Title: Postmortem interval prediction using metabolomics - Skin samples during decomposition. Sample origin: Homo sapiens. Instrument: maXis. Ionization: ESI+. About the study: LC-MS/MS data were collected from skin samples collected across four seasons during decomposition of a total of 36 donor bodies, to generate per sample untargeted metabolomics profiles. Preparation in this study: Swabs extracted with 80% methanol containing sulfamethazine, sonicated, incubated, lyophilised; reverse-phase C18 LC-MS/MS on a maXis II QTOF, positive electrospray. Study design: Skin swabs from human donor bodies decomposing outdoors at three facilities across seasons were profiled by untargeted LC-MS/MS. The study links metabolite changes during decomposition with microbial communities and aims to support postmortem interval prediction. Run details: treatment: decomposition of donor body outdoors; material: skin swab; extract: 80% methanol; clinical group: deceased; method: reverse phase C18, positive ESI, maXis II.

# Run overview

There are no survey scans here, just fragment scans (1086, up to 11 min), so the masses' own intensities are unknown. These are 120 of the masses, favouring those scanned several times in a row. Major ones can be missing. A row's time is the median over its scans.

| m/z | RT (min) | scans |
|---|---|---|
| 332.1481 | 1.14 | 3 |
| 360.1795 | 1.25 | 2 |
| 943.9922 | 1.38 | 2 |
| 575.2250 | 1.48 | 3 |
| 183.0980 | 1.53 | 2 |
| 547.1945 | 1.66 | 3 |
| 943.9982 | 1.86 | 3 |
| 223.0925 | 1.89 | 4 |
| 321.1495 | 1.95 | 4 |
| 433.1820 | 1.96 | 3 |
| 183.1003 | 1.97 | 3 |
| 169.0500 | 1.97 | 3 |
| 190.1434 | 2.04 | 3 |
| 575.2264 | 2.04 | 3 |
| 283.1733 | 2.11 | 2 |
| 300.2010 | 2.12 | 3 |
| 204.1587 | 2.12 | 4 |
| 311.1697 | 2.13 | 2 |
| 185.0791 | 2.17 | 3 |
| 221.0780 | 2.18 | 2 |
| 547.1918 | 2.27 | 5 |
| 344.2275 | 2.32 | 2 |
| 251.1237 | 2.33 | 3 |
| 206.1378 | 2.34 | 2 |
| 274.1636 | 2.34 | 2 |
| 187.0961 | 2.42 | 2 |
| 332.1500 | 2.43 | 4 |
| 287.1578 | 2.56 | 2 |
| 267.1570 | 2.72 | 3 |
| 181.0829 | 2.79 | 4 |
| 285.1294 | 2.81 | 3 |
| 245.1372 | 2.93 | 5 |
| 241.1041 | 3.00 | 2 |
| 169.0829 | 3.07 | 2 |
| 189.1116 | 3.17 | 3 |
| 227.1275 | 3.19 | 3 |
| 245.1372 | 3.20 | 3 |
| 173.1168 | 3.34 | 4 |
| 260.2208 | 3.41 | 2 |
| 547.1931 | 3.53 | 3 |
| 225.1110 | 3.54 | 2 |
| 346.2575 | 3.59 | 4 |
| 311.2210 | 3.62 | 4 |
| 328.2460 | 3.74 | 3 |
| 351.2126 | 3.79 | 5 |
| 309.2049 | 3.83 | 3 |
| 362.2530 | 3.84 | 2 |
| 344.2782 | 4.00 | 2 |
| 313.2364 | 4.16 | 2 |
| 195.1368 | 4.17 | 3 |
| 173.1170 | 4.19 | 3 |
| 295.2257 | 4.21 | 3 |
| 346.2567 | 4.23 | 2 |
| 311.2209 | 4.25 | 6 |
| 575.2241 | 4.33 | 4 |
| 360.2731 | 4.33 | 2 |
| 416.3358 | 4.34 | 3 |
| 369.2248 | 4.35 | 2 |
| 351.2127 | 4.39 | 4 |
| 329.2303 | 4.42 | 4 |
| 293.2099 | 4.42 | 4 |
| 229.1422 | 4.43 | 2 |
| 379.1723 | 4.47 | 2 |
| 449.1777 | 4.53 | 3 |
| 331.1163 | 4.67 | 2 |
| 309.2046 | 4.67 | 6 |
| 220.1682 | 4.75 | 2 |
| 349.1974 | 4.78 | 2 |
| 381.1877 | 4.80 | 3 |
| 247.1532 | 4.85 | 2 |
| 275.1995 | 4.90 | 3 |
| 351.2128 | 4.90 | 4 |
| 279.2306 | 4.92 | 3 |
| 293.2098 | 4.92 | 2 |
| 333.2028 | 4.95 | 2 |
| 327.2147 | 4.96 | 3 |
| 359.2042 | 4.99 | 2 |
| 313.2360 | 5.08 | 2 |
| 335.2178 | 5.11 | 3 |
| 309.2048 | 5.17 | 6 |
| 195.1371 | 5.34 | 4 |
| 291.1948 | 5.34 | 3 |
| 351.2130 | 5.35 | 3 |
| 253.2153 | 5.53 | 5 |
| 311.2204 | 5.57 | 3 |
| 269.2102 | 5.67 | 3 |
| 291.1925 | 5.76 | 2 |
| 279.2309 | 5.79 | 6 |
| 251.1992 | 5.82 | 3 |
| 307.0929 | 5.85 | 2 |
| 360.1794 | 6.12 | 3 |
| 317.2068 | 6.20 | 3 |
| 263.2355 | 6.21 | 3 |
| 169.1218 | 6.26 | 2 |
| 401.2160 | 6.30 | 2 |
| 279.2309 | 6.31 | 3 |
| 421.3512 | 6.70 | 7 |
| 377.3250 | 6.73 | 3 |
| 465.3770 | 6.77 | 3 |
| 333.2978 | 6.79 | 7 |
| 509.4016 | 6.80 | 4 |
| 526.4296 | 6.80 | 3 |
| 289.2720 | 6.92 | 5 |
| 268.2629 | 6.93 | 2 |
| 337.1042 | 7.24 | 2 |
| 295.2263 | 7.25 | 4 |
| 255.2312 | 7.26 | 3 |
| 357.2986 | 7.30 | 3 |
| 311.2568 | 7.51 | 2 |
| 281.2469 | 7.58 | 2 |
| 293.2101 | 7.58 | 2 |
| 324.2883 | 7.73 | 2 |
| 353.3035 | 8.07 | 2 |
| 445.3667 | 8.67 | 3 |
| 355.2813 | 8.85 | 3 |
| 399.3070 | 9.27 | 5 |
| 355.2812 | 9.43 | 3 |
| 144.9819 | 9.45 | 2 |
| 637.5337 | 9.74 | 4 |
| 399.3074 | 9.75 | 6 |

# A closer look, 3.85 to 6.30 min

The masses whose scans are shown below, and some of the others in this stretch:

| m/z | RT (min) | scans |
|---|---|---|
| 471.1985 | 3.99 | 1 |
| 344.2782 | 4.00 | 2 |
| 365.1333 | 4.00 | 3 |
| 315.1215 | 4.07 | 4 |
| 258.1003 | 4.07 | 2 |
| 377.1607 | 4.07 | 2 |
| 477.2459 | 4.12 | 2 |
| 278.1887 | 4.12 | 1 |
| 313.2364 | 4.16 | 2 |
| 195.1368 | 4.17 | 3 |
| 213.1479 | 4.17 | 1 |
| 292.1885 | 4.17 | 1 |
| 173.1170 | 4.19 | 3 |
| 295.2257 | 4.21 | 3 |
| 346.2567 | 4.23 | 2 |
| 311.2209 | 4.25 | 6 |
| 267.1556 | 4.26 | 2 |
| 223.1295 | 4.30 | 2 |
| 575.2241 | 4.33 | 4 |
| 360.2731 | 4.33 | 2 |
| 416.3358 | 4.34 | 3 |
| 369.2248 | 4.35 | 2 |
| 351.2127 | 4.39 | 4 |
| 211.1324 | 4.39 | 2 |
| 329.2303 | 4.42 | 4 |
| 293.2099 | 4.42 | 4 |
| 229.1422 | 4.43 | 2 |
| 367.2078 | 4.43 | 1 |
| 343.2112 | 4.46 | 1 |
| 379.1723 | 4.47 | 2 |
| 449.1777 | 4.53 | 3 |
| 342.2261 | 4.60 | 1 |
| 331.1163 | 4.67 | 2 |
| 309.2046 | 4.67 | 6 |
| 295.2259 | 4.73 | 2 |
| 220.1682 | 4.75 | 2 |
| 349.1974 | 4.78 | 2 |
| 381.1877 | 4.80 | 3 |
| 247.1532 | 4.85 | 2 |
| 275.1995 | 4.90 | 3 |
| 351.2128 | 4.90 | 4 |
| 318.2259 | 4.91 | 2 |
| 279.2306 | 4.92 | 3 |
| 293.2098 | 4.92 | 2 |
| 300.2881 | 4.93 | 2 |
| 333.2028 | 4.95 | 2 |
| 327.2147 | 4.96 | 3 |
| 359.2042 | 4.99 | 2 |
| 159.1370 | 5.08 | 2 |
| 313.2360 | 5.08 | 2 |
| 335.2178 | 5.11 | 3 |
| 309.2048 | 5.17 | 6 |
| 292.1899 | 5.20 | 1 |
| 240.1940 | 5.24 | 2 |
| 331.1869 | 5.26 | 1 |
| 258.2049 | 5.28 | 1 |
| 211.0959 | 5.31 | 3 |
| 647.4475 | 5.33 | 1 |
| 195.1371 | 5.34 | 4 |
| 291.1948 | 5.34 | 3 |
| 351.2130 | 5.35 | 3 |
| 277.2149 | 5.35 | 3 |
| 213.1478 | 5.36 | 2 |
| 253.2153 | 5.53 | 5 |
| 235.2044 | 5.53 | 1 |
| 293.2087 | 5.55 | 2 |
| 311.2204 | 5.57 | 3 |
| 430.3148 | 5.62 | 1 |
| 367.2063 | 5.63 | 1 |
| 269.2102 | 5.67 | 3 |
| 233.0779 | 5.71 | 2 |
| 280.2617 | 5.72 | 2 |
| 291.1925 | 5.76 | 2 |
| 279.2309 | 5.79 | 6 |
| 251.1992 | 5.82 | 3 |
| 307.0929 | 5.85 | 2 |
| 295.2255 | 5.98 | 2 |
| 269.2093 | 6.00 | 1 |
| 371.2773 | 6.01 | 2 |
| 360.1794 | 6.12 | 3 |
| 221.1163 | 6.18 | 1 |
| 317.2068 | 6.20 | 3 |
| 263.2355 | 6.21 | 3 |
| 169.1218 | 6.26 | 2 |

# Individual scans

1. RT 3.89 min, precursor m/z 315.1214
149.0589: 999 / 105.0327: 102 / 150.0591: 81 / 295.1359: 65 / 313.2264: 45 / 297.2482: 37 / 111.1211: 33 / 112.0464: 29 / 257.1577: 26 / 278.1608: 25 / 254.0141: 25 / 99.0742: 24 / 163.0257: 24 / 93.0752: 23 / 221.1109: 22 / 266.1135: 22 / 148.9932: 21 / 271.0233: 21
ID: C18H19O5+; most likely C18H18O5 as [M+H]+. No structure assigned. A better scan would help confirm this.
Assigned peaks: 105.0327: C7H5O+; 149.0589: C9H9O2+
Structure candidates for C18H18O5 [M+H]+, most likely first: Diethylene glycol dibenzoate, O=C(OCCOCCOC(=O)c1ccccc1)c1ccccc1: 0.22; other: 0.78

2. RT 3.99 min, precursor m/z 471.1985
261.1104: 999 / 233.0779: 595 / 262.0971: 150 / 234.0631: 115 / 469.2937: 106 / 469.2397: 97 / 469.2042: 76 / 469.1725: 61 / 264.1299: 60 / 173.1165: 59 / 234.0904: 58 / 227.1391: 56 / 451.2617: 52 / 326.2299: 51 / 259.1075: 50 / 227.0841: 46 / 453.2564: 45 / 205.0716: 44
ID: C24H32NaO8+; most likely C24H32O8 as [M+Na]+. No structure assigned. A better scan would help confirm this.
Assigned peaks: 173.1165: C9H17O3+; 205.0716: C8H13O6+; 227.1391: C14H20NaO+; 233.0779: C11H14NaO4+; 259.1075: C17H16NaO+

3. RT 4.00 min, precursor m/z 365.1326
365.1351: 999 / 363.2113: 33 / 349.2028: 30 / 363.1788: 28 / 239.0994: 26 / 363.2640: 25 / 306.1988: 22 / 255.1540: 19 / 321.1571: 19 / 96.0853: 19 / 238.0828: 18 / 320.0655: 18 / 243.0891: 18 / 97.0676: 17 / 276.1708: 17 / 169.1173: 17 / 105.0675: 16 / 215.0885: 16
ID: Ion formula probably C20H22NaO5+. This ion alone may not settle the call.

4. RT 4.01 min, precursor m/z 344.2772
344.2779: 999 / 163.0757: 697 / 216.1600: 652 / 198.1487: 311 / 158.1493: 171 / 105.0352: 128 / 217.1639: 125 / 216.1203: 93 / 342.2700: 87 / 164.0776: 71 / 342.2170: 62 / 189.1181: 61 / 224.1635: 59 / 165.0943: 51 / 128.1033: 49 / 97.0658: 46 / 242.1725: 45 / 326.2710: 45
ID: Ion formula probably C19H38NO4+.
Assigned peaks: 97.0658: C6H9O+; 105.0352: C7H5O+; 163.0757: C10H11O2+; 198.1487: C11H20NO2+; 216.1600: C11H22NO3+; 326.2710: C19H36NO3+ (loss of H2O); 344.2779: C19H38NO4+ precursor

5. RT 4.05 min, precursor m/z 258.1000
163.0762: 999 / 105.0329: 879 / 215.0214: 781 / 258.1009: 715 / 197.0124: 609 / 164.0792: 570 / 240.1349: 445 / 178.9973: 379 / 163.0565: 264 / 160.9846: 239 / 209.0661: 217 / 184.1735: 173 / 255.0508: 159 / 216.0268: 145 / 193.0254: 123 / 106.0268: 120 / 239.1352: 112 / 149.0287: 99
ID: Reads as calcium adduct ion (CaC10H20NO4+).

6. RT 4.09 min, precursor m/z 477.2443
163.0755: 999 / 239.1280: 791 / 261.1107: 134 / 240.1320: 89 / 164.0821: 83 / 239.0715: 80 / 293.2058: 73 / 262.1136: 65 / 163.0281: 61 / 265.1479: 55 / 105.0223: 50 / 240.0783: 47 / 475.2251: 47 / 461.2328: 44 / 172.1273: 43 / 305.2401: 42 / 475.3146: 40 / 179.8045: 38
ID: C26H37O8+; most likely C13H18O4 as [2M+H]+. No structure assigned. This ion alone may not settle the call.
Assigned peaks: 163.0755: C10H11O2+; 239.0715: C15H11O3+; 239.1280: C13H19O4+; 261.1107: C15H17O4+

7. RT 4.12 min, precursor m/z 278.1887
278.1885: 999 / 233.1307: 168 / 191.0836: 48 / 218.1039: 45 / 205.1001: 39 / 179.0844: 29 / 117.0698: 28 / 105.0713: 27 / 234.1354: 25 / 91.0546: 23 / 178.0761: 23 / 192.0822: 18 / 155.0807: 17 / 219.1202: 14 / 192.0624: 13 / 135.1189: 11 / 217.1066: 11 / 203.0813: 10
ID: Composition C20H24N+; not identified further. A better scan would help confirm this.
Assigned peaks: 91.0546: C7H7+; 105.0713: C8H9+; 117.0698: C9H9+; 179.0844: C14H11+ (loss of C6H13N); 191.0836: C15H11+ (loss of C5H13N); 192.0822: C14H10N+ (loss of C6H14); 205.1001: C16H13+ (loss of C4H11N); 233.1307: C18H17+ (loss of C2H7N); 278.1885: C20H24N+ precursor

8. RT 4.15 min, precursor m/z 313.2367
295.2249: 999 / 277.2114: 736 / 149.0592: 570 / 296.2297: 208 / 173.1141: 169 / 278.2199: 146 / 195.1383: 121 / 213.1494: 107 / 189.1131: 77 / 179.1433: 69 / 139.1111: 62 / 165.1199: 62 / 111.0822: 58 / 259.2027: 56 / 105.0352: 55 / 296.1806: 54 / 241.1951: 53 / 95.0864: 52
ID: Composition C18H33O4+; not identified further.
Assigned peaks: 95.0864: C7H11+; 105.0352: C7H5O+; 111.0822: C7H11O+; 139.1111: C9H15O+; 149.0592: C9H9O2+; 179.1433: C12H19O+; 189.1131: C9H17O4+; 195.1383: C12H19O2+; 213.1494: C12H21O3+; 241.1951: C18H25+; 295.2249: C18H31O3+ (loss of H2O)

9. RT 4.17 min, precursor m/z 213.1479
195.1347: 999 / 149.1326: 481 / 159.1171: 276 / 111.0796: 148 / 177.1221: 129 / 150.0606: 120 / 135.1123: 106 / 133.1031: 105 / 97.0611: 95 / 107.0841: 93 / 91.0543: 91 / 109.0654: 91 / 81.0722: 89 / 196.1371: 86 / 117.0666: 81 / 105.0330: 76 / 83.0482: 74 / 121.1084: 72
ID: Composition C12H21O3+; not identified further. A better scan would help confirm this.

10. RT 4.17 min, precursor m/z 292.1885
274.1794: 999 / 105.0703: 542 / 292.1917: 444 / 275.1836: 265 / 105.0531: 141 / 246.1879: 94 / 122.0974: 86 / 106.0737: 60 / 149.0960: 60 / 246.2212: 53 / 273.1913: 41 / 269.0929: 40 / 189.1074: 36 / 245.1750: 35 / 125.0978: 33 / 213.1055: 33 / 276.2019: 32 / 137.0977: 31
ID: C17H26NO3+; most likely C17H25NO3 as [M+H]+. No structure assigned.
Assigned peaks: 105.0531: C4H9O3+; 105.0703: C8H9+; 122.0974: C8H12N+; 149.0960: C10H13O+; 246.1879: C16H24NO+ (loss of CH2O2); 274.1794: C17H24NO2+ (loss of H2O); 292.1917: C17H26NO3+ precursor
Structure candidates for C17H25NO3 [M+H]+, most likely first: 9-oxo-9-(2-phenylethylamino)nonanoic acid, O=C(O)CCCCCCCC(=O)NCCc1ccccc1 (in silico): 0.19; 9-hydroxy-8-oxo-N-(2-phenylethyl)nonanamide, O=C(CO)CCCCCCC(=O)NCCc1ccccc1: 0.04; other: 0.77

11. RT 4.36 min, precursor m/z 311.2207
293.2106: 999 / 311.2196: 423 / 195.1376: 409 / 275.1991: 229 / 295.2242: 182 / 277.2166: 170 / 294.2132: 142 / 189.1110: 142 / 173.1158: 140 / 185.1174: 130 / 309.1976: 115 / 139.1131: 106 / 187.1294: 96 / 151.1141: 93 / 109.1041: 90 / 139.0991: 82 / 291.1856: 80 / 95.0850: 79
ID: Composition C18H31O4+; not identified further.
Assigned peaks: 95.0850: C7H11+; 139.1131: C9H15O+; 173.1158: C9H17O3+; 185.1174: C10H17O3+; 189.1110: C9H17O4+; 195.1376: C12H19O2+; 275.1991: C18H27O2+ (loss of 2 H2O); 293.2106: C18H29O3+ (loss of H2O); 311.2196: C18H31O4+ precursor

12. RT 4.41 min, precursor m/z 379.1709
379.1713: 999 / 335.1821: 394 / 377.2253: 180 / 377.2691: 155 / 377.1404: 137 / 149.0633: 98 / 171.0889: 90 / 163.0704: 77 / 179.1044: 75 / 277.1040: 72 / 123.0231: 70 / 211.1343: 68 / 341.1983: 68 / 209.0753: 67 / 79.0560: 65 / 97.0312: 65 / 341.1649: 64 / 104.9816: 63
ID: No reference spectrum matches. No formula scored well. Losses from the precursor: CO2 to 335.1821. By mass alone: 79.0560 C6H7+.

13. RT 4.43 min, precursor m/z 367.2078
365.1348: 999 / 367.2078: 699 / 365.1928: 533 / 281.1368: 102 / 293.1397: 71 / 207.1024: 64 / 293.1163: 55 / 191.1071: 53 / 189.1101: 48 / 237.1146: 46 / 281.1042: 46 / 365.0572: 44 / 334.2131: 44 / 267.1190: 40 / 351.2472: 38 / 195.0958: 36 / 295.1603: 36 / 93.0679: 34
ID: Ion formula probably C18H32NaO6+. This spectrum alone may not be enough to confirm it.

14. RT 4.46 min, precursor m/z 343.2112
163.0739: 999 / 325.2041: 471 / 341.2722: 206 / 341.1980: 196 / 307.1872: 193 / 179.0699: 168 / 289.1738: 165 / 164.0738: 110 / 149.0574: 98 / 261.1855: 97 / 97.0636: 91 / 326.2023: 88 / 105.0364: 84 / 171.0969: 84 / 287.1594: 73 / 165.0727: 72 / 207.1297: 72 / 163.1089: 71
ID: Ion formula probably C18H31O6+. A better scan would help confirm this.
Assigned peaks: 97.0636: C6H9O+; 163.0739: C10H11O2+; 179.0699: C10H11O3+; 261.1855: C17H25O2+; 307.1872: C18H27O4+ (loss of 2 H2O); 325.2041: C18H29O5+ (loss of H2O)

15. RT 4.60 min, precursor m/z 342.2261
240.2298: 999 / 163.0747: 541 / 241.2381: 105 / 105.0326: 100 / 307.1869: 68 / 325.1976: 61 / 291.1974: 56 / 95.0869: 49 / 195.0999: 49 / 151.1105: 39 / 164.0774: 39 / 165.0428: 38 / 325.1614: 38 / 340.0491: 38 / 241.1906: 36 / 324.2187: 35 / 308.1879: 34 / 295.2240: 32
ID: Ion formula probably C18H32NO5+.
Assigned peaks: 95.0869: C7H11+; 105.0326: C7H5O+; 163.0747: C10H11O2+; 195.0999: C11H15O3+; 240.2298: C15H30NO+; 325.1976: C18H29O5+ (loss of NH3)

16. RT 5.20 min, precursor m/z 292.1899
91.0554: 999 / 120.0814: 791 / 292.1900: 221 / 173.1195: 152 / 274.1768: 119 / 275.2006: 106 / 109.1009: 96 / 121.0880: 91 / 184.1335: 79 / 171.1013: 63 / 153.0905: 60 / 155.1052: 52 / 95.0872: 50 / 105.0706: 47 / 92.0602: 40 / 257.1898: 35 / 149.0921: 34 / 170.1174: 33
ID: C17H26NO3+; most likely C17H25NO3 as [M+H]+. No structure assigned.
Assigned peaks: 91.0554: C7H7+; 95.0872: C7H11+; 105.0706: C8H9+; 109.1009: C8H13+; 120.0814: C8H10N+; 153.0905: C9H13O2+; 155.1052: C9H15O2+; 171.1013: C9H15O3+; 184.1335: C10H18NO2+; 292.1900: C17H26NO3+ precursor

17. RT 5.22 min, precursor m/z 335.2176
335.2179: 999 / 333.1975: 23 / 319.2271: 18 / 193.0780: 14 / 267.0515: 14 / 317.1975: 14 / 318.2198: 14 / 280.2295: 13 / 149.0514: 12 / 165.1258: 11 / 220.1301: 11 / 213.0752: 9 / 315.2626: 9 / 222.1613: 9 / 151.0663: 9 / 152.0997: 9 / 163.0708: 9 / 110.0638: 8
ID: Ion formula probably C20H31O4+. A better scan would help confirm this.

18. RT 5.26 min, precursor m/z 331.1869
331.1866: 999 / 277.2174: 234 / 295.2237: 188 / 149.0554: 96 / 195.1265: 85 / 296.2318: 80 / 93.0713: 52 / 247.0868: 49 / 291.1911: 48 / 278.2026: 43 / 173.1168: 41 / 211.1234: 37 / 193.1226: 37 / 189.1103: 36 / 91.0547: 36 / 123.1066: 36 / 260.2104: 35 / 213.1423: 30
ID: Ion formula probably C20H27O4+. A better scan would help confirm this.

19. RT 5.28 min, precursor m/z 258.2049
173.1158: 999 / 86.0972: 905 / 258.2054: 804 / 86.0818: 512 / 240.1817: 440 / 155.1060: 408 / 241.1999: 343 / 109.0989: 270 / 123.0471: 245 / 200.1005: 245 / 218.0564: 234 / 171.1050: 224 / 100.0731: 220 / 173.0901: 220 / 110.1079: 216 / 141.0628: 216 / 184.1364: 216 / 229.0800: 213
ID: Ion formula probably C14H28NO3+.

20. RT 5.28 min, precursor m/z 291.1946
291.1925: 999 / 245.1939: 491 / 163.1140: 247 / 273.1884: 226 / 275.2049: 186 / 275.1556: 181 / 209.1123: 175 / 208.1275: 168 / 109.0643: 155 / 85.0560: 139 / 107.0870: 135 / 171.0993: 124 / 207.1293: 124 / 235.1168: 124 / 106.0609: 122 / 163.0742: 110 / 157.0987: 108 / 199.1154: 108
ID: Ion formula probably C18H27O3+. Much of the strong signal is not assigned to this ion.

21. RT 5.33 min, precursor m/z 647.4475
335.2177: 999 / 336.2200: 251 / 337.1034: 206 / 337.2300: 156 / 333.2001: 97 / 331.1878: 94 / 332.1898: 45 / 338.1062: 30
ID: Composition C36H64NaO8+; not identified further.
Assigned peaks: 333.2001: C18H30NaO4+; 335.2177: C18H32NaO4+

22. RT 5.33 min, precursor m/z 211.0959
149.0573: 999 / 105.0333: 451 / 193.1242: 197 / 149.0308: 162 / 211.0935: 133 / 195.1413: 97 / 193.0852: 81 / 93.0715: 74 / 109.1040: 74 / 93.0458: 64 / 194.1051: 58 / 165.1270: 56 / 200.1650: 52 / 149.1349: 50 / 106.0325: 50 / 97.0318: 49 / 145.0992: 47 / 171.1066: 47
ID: Ion formula probably C11H15O4+. A better scan would help confirm this. Much of the strong signal is not assigned to this ion.

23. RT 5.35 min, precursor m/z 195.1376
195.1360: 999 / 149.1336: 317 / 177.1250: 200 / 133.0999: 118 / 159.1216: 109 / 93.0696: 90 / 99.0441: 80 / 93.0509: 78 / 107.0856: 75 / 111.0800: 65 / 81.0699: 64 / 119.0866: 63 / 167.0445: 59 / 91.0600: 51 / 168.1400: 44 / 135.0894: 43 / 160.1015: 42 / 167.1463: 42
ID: C12H19O2+; most likely C12H18O2 as [M+H]+. No structure assigned.
Assigned peaks: 81.0699: C6H9+; 93.0696: C7H9+; 99.0441: C5H7O2+ (loss of C7H12); 107.0856: C8H11+ (loss of C4H8O2); 111.0800: C7H11O+ (loss of C5H8O); 119.0866: C9H11+ (loss of C3H8O2); 133.0999: C10H13+ (loss of C2H6O2); 149.1336: C11H17+ (loss of CH2O2); 195.1360: C12H19O2+ precursor
Structure candidates for C12H18O2 [M+H]+, most likely first: Cnidilide, CCCCC1OC(=O)C2C=CCCC12: 0.18; Cucujolide IV, CC1CCCC=CCC=CCC(=O)O1: 0.12; 8-methyl-9-oxatricyclo[6.2.2.02,7]dodecan-10-one, CC12CCC(C(=O)O1)C1CCCCC12: 0.04; O=C1OC2(CCCC2)C2CCCCC12: 0.04; other: 0.62

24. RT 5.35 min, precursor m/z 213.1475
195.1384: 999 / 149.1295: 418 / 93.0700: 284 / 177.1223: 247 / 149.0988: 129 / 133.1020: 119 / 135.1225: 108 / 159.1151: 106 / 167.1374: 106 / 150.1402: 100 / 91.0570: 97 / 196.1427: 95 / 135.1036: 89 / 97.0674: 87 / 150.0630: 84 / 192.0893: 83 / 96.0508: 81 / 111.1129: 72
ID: C12H21O3+; most likely C12H20O3 as [M+H]+. No structure assigned.
Assigned peaks: 93.0700: C7H9+; 133.1020: C10H13+; 195.1384: C12H19O2+ (loss of H2O)

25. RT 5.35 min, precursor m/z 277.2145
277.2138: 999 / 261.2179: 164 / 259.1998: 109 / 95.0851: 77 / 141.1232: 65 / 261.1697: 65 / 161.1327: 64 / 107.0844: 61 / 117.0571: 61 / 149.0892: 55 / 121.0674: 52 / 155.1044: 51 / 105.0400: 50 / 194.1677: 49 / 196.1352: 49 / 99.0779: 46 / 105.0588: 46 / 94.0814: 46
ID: Composition C18H29O2+; not identified further. A better scan would help confirm this.

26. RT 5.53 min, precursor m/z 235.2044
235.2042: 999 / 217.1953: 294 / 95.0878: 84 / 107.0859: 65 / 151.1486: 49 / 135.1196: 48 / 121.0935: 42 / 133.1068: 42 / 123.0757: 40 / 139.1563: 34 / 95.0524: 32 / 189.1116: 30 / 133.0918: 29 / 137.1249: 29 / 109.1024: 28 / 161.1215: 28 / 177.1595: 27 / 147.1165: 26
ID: Composition C16H27O+; not identified further.
Assigned peaks: 107.0859: C8H11+; 109.1024: C8H13+; 147.1165: C11H15+ (loss of C5H12O); 151.1486: C11H19+ (loss of C5H8O); 217.1953: C16H25+ (loss of H2O); 235.2042: C16H27O+ precursor

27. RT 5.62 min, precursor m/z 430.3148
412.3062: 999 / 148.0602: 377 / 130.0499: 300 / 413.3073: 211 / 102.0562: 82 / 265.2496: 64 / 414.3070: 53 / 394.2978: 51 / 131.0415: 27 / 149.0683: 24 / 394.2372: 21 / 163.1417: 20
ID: C23H44NO6+; most likely C23H43NO6 as [M+H]+. No structure assigned. Class: Carboxylic acids and derivatives.
Assigned peaks: 102.0562: C4H8NO2+; 130.0499: C5H8NO3+; 148.0602: C5H10NO4+; 394.2978: C23H40NO4+ (loss of 2 H2O); 412.3062: C23H42NO5+ (loss of H2O)

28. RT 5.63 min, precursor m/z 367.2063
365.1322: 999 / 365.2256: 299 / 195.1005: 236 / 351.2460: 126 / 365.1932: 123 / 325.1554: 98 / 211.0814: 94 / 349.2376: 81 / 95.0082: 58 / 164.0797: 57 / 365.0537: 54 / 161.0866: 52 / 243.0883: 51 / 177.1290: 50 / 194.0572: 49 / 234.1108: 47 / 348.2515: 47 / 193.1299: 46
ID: Ion formula probably C18H32NaO6+. This ion alone may not settle the call.

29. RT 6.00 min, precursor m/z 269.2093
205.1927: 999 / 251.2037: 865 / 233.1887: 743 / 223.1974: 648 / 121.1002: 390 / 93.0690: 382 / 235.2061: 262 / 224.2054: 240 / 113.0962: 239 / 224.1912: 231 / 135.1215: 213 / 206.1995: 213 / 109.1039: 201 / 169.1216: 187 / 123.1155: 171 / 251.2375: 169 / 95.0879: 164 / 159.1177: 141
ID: Composition C16H29O3+; not identified further. A better scan would help confirm this. Much of the strong signal is not assigned to this ion.

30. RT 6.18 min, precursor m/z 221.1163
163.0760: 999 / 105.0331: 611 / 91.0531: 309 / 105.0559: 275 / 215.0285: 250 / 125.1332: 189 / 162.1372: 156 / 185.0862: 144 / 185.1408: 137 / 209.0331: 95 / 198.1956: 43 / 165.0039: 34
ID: Composition C13H17O3+; not identified further.
Assigned peaks: 91.0531: C7H7+; 105.0331: C7H5O+; 105.0559: C4H9O3+; 163.0760: C10H11O2+ (loss of C3H6O)

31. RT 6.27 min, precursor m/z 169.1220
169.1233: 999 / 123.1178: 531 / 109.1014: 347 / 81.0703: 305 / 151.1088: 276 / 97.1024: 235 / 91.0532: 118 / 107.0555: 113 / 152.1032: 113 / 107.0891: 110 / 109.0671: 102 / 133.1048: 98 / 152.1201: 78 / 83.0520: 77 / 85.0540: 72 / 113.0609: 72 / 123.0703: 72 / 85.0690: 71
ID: Composition C10H17O2+; not identified further.
Assigned peaks: 81.0703: C6H9+ (loss of C4H8O2); 91.0532: C7H7+; 97.1024: C7H13+ (loss of C3H4O2); 109.1014: C8H13+ (loss of C2H4O2); 113.0609: C6H9O2+ (loss of C4H8); 123.1178: C9H15+ (loss of CH2O2); 169.1233: C10H17O2+ precursor
Structure candidates for C10H16O2 [M+H]+, most likely first: jasmolactone, CC=CCCC1CCCC(=O)O1: 0.14; 6-pentylideneoxan-2-one, CCCCC=C1CCCC(=O)O1: 0.05; 3-ethyl-1,4-dioxaspiro[4.5]dec-2-ene, CCC1=COC2(CCCCC2)O1: 0.04; Jasmine lactone, CCC=CCC1CCCC(=O)O1: 0.04; other: 0.73

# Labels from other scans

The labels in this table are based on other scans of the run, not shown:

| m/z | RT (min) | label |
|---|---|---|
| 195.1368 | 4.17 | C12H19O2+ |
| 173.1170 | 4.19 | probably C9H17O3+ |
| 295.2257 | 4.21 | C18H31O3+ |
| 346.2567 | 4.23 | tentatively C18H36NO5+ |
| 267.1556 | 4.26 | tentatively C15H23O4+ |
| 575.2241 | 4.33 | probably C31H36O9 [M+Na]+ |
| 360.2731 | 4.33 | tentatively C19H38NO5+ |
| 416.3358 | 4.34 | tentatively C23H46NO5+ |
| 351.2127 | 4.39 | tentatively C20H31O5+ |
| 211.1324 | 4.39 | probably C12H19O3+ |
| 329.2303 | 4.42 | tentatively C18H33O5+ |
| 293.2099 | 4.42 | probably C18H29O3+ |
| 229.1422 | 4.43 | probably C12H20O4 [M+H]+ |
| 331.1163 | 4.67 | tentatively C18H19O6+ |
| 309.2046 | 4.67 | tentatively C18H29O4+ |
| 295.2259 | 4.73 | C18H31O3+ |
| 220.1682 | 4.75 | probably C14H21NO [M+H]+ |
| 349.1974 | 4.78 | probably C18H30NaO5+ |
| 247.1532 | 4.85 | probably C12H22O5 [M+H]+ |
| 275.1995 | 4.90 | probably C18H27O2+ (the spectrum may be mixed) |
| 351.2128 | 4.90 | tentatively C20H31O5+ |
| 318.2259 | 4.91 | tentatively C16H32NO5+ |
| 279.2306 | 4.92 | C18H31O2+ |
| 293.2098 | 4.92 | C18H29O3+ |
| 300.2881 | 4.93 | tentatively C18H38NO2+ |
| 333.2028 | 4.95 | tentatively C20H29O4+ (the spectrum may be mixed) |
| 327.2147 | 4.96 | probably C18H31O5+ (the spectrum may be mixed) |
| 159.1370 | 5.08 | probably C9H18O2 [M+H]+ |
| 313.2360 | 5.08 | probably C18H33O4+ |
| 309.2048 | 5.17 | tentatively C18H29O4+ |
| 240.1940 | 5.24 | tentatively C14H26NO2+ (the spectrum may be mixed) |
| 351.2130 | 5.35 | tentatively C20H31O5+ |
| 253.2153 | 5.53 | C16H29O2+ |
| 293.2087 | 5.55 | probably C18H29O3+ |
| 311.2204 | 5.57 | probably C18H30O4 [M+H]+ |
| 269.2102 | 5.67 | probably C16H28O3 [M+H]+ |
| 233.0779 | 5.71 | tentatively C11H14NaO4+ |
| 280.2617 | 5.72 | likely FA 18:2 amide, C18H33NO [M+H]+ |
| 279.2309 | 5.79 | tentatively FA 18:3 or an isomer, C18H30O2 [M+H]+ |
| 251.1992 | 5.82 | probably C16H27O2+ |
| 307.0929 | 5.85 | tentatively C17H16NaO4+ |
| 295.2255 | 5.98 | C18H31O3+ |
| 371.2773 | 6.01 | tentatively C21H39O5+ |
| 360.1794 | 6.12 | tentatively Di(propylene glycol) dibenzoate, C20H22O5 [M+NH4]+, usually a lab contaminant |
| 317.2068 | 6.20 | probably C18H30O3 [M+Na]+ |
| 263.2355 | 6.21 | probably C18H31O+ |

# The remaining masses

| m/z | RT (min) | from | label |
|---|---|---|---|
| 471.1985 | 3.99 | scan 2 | probably C24H32O8 [M+Na]+ |
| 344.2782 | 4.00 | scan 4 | tentatively C19H38NO4+ |
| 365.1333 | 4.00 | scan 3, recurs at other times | tentatively C20H22NaO5+ (perhaps background, or a peak's tail) |
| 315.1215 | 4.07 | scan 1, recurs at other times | probably C18H18O5 [M+H]+ (perhaps background, or a peak's tail) |
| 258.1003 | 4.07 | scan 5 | probably a calcium adduct ion |
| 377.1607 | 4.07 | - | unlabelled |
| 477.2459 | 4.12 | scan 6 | probably C13H18O4 [2M+H]+ |
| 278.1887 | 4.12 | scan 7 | probably C20H24N+ |
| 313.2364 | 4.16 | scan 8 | C18H33O4+ |
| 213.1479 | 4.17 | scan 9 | probably C12H21O3+ |
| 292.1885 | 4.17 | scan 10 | probably C17H25NO3 [M+H]+ |
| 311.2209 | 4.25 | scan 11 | C18H31O4+ |
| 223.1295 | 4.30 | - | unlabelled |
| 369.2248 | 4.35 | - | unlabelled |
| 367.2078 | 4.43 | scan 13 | tentatively C18H32NaO6+ |
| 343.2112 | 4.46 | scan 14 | tentatively C18H31O6+ |
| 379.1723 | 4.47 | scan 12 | unlabelled |
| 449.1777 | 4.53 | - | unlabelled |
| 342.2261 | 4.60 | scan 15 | tentatively C18H32NO5+ |
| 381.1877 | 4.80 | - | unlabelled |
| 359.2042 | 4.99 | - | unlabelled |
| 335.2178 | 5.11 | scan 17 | tentatively C20H31O4+ |
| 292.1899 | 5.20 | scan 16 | probably C17H25NO3 [M+H]+ |
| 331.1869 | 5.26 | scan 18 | tentatively C20H27O4+ |
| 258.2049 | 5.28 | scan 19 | tentatively C14H28NO3+ |
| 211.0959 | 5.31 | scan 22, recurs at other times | tentatively C11H15O4+ (the spectrum may be mixed) (perhaps background, or a peak's tail) |
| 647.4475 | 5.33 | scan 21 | C36H64NaO8+ |
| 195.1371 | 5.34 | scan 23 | probably C12H18O2 [M+H]+ |
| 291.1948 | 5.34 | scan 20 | tentatively C18H27O3+ (the spectrum may be mixed) |
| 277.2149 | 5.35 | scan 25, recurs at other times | probably C18H29O2+ (perhaps background, or a peak's tail) |
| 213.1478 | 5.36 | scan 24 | probably C12H20O3 [M+H]+ |
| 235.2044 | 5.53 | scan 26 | C16H27O+ |
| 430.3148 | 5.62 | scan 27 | probably C23H43NO6 [M+H]+ |
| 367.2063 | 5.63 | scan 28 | tentatively C18H32NaO6+ |
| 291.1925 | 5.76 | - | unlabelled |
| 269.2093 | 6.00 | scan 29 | probably C16H29O3+ (the spectrum may be mixed) |
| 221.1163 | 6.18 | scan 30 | C13H17O3+ |
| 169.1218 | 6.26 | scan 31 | C10H17O2+ |